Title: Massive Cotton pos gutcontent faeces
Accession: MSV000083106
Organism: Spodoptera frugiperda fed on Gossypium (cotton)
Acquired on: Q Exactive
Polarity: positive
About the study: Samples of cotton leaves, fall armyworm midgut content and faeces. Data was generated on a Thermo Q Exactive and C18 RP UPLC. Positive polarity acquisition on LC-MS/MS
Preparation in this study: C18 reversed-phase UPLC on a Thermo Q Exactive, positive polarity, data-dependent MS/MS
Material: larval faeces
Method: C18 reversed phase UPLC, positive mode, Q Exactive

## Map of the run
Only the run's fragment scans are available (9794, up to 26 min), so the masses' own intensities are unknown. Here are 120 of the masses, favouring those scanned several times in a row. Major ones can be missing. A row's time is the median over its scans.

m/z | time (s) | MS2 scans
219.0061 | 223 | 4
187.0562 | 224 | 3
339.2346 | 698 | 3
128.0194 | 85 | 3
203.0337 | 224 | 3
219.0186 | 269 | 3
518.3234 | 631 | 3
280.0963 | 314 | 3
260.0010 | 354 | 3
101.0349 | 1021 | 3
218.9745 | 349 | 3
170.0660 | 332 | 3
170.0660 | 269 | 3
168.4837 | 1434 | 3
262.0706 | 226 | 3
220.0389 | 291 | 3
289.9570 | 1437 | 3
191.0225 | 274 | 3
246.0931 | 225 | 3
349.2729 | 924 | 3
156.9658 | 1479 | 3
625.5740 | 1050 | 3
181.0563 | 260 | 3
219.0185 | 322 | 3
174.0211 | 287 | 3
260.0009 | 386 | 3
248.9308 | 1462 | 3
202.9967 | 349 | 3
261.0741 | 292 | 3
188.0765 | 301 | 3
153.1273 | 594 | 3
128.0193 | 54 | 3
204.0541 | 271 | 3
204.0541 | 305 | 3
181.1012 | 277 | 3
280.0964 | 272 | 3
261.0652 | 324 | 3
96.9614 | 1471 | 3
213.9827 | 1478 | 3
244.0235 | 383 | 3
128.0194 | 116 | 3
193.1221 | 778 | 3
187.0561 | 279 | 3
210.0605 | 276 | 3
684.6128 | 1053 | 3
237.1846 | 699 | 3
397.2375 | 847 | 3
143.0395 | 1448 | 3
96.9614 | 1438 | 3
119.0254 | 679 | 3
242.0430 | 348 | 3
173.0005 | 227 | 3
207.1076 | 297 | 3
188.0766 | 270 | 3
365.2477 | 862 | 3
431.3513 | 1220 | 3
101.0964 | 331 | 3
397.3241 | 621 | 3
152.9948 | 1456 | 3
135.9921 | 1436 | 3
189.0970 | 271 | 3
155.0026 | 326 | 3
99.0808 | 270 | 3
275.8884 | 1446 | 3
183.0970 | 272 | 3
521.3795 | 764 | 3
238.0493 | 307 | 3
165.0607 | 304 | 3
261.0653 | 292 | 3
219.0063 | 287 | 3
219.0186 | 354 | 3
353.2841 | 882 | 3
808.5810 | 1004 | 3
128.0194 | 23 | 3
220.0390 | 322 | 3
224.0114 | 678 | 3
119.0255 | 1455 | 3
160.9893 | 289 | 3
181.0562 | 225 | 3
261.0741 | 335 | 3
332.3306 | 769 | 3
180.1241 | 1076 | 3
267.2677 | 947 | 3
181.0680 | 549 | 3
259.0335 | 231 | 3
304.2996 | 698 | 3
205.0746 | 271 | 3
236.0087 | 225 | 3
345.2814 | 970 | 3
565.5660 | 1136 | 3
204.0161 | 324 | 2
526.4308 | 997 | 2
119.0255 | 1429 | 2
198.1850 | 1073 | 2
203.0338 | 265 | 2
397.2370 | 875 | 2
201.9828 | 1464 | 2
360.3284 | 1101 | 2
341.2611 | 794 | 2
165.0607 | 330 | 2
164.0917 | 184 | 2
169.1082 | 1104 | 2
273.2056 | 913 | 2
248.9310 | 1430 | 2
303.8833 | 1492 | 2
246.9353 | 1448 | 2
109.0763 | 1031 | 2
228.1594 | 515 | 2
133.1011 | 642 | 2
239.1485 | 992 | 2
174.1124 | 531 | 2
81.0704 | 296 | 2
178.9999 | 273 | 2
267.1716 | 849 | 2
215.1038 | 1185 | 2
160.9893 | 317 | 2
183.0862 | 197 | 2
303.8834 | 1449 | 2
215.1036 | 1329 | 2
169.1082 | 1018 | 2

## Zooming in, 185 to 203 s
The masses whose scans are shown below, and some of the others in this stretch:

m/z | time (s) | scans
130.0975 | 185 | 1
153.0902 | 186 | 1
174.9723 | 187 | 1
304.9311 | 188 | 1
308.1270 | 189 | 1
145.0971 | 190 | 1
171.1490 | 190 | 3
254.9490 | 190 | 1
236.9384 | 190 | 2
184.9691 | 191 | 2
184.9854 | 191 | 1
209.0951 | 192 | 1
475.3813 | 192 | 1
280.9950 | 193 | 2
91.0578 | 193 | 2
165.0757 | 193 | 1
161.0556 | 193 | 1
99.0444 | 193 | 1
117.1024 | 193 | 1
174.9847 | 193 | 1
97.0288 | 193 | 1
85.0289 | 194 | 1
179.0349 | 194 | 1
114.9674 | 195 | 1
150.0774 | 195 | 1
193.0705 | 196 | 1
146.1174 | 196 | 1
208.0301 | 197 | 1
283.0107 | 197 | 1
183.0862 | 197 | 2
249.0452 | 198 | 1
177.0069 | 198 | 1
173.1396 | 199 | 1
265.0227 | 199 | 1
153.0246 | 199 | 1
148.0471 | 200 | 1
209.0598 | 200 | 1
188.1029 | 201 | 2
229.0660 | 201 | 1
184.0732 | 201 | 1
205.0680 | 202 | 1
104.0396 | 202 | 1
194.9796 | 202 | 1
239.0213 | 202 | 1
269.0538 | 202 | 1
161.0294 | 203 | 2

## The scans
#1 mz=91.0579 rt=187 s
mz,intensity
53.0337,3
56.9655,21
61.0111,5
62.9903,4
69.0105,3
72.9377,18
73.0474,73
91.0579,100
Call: Reads as siloxane background ion.

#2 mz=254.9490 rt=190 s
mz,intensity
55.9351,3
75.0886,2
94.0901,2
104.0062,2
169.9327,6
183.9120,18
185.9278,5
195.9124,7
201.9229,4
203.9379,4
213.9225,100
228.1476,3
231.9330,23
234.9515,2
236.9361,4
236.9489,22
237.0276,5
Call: Reads as inorganic or metal-containing ion.

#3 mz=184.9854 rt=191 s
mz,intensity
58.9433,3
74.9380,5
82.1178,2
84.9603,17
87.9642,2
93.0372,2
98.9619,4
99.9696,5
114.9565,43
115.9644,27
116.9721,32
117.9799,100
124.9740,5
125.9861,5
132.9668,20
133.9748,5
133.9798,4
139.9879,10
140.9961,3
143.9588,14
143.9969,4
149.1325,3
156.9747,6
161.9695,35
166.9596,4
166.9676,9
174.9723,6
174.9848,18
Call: Reads as inorganic or metal-containing ion.

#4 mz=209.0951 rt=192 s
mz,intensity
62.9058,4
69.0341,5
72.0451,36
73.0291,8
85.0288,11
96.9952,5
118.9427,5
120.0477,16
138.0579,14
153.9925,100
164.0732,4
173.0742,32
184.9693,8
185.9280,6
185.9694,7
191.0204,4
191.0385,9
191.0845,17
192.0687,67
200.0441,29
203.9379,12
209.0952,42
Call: Precursor loses NH3 to 192.0687, H2O to 191.0845, 2 H2O to 173.0742. Low-mass fragments fit 73.0291 C3H5O2+, 72.0451 C3H6NO+, 69.0341 C4H5O+.

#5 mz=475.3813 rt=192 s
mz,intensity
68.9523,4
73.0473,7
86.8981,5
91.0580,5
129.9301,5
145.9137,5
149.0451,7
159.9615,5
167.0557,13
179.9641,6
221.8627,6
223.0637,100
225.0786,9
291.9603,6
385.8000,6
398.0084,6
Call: Reads as siloxane background ion.

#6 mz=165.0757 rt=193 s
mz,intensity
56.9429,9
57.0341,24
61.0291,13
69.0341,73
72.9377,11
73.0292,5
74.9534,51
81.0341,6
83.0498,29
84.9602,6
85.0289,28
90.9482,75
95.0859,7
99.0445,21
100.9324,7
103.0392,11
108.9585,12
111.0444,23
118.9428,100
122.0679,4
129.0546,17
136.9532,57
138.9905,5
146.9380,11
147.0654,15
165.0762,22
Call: Precursor loses H2O to 147.0654, 2 H2O to 129.0546, 3 H2O to 111.0444. Peaks explained: 111.0444 C6H7O2+, 99.0445 C5H7O2+, 85.0289 C4H5O2+, 83.0498 C5H7O+, 69.0341 C4H5O+, 57.0341 C3H5O+. Ion C6H13O5+, likely [M+H]+ of C6H12O5; structure open. Some main peaks are unassigned, so the spectrum may be mixed.

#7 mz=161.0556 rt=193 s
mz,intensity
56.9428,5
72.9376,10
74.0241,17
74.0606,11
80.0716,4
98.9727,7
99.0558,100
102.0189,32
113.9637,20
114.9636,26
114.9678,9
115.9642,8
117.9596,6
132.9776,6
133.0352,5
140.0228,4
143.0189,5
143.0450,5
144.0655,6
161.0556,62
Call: Peaks explained: 102.0189 C3H4NO3+, 99.0558 C4H7N2O+, 74.0241 C2H4NO2+. Best ion formula, uncertain: C5H9N2O4+.

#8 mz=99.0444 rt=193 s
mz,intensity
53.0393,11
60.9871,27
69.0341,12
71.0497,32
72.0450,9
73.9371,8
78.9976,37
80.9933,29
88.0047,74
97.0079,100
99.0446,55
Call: Precursor loses CO to 71.0497, CH2O to 69.0341, CH2O2 to 53.0393. Composition C5H7O2+; not identified further. A better scan would help confirm this.

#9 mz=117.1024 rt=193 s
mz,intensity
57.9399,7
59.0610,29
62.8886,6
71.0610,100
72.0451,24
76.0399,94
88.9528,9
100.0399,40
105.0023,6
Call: Ion C5H13N2O+, likely [M+H]+ of C5H12N2O; structure open.
Structure candidates for C5H12N2O [M+H]+, most likely first: Tetramethylurea, CN(C)C(=O)N(C)C 33%; not listed 67%

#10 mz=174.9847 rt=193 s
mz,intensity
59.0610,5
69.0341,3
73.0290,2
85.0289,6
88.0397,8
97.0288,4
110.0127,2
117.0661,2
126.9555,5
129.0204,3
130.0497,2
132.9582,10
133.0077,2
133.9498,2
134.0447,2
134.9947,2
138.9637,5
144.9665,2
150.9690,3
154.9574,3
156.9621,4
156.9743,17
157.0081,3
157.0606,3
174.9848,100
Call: Precursor loses H2O to 156.9743, 2 H2O to 138.9637.

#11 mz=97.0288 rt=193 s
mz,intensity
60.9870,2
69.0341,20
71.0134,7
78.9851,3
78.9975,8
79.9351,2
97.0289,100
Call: Precursor loses CO to 69.0341. Ion C5H5O2+, likely [M+H]+ of C5H4O2; structure open. A better scan would help confirm this.
Structure candidates for C5H4O2 [M+H]+, most likely first: 4-Pyrone, O=c1ccocc1 38%; Furfural, O=Cc1ccco1 7%; pent-4-yne-2,3-dione, C#CC(=O)C(C)=O 3%; 2-Pyrone, O=c1cccco1 3%; not listed 49%

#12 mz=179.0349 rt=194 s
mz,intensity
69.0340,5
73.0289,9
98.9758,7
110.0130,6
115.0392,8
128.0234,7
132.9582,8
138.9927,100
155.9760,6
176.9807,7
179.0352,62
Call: Low-mass fragments fit 115.0392 C5H7O3+, 73.0289 C3H5O2+, 69.0340 C4H5O+.

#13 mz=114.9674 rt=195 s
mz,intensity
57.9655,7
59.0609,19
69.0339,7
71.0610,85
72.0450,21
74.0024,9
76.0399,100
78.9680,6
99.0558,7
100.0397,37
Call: No annotation.

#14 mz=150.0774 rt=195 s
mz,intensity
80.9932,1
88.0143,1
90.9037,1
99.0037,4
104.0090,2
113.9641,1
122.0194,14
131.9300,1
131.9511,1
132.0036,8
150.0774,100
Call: Best ion formula, uncertain: C6H8N5+.

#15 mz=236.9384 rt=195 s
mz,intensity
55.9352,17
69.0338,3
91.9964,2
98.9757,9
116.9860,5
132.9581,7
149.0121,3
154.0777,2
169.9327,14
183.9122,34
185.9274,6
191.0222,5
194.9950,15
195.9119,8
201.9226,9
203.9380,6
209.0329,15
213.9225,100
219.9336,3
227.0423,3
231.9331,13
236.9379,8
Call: Reads as inorganic or metal-containing ion.

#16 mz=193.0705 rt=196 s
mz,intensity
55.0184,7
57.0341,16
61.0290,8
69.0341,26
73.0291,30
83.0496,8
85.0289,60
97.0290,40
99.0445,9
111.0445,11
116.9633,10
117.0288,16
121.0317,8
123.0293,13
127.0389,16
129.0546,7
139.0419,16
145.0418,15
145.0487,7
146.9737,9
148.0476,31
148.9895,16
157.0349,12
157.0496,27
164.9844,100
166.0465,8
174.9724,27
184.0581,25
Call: Precursor loses 2 H2O to 157.0496. Peaks explained: 97.0290 C5H5O2+, 85.0289 C4H5O2+. Composition C7H13O6+; not identified further.

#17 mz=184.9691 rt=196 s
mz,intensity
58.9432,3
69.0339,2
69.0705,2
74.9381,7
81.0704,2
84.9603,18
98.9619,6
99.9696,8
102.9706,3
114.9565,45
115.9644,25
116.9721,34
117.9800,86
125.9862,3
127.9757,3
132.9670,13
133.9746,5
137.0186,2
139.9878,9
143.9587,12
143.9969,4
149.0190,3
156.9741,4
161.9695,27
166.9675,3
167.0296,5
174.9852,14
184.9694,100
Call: Reads as inorganic or metal-containing ion.

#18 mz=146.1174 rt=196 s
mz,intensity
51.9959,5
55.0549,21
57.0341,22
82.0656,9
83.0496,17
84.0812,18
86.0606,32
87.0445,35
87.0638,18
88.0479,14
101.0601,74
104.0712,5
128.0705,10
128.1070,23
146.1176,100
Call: Fragments: 128.1070 C7H14NO+, 101.0601 C5H9O2+, 87.0445 C4H7O2+, 86.0606 C4H8NO+, 57.0341 C3H5O+, 55.0549 C4H7+. Composition C7H16NO2+; not identified further.

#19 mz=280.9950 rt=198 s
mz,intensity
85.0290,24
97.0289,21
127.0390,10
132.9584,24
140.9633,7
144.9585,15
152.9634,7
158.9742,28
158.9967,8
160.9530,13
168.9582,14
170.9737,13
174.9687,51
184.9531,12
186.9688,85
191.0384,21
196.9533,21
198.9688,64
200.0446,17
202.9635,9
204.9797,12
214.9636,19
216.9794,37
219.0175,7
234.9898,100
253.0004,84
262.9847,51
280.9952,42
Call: Reads as inorganic or metal-containing ion.

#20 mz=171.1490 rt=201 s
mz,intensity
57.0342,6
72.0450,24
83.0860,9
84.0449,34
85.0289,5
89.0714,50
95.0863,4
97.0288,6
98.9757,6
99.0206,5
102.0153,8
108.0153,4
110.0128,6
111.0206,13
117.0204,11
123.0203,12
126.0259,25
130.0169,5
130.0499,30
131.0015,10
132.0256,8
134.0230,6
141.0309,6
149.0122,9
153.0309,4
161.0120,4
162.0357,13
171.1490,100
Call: Assigned ions: 89.0714 C3H9N2O+, 84.0449 C4H6NO+, 72.0450 C3H6NO+. Ion C9H19N2O+, likely [M+H]+ of C9H18N2O; structure open.

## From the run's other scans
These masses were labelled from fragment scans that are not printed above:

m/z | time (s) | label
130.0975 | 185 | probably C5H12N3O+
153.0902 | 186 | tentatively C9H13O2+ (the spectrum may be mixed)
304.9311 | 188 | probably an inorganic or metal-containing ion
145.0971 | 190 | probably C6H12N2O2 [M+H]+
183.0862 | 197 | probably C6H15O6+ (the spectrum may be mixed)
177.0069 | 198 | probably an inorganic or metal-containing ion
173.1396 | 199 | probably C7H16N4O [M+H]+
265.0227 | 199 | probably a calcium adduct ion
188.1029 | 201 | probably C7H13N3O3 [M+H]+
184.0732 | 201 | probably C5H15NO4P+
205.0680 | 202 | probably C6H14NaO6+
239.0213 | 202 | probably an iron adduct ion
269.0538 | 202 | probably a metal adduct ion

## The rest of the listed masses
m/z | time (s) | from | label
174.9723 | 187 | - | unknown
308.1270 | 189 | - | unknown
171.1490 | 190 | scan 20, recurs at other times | probably C9H18N2O [M+H]+ (perhaps background, or a peak's tail)
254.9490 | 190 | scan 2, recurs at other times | probably an inorganic or metal-containing ion (perhaps background, or a peak's tail)
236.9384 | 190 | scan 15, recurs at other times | probably an inorganic or metal-containing ion (perhaps background, or a peak's tail)
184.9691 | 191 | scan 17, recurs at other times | probably an inorganic or metal-containing ion (perhaps background, or a peak's tail)
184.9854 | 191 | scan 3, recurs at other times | probably an inorganic or metal-containing ion (perhaps background, or a peak's tail)
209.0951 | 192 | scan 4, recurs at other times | unknown (perhaps background, or a peak's tail)
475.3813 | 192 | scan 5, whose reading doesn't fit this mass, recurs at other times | unknown (perhaps background, or a peak's tail)
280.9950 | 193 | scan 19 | probably an inorganic or metal-containing ion
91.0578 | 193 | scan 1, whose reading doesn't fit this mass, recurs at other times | unknown (perhaps background, or a peak's tail)
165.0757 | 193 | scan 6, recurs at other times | probably C6H12O5 [M+H]+ (the spectrum may be mixed) (perhaps background, or a peak's tail)
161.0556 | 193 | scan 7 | tentatively C5H9N2O4+
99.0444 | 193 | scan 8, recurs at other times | probably C5H7O2+ (perhaps background, or a peak's tail)
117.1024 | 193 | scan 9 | probably C5H12N2O [M+H]+
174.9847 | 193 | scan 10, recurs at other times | unknown (perhaps background, or a peak's tail)
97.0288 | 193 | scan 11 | probably C5H4O2 [M+H]+
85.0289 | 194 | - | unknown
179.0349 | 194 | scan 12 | unknown
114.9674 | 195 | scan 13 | unknown
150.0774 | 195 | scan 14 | tentatively C6H8N5+
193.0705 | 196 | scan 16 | probably C7H13O6+
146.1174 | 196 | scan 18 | C7H16NO2+
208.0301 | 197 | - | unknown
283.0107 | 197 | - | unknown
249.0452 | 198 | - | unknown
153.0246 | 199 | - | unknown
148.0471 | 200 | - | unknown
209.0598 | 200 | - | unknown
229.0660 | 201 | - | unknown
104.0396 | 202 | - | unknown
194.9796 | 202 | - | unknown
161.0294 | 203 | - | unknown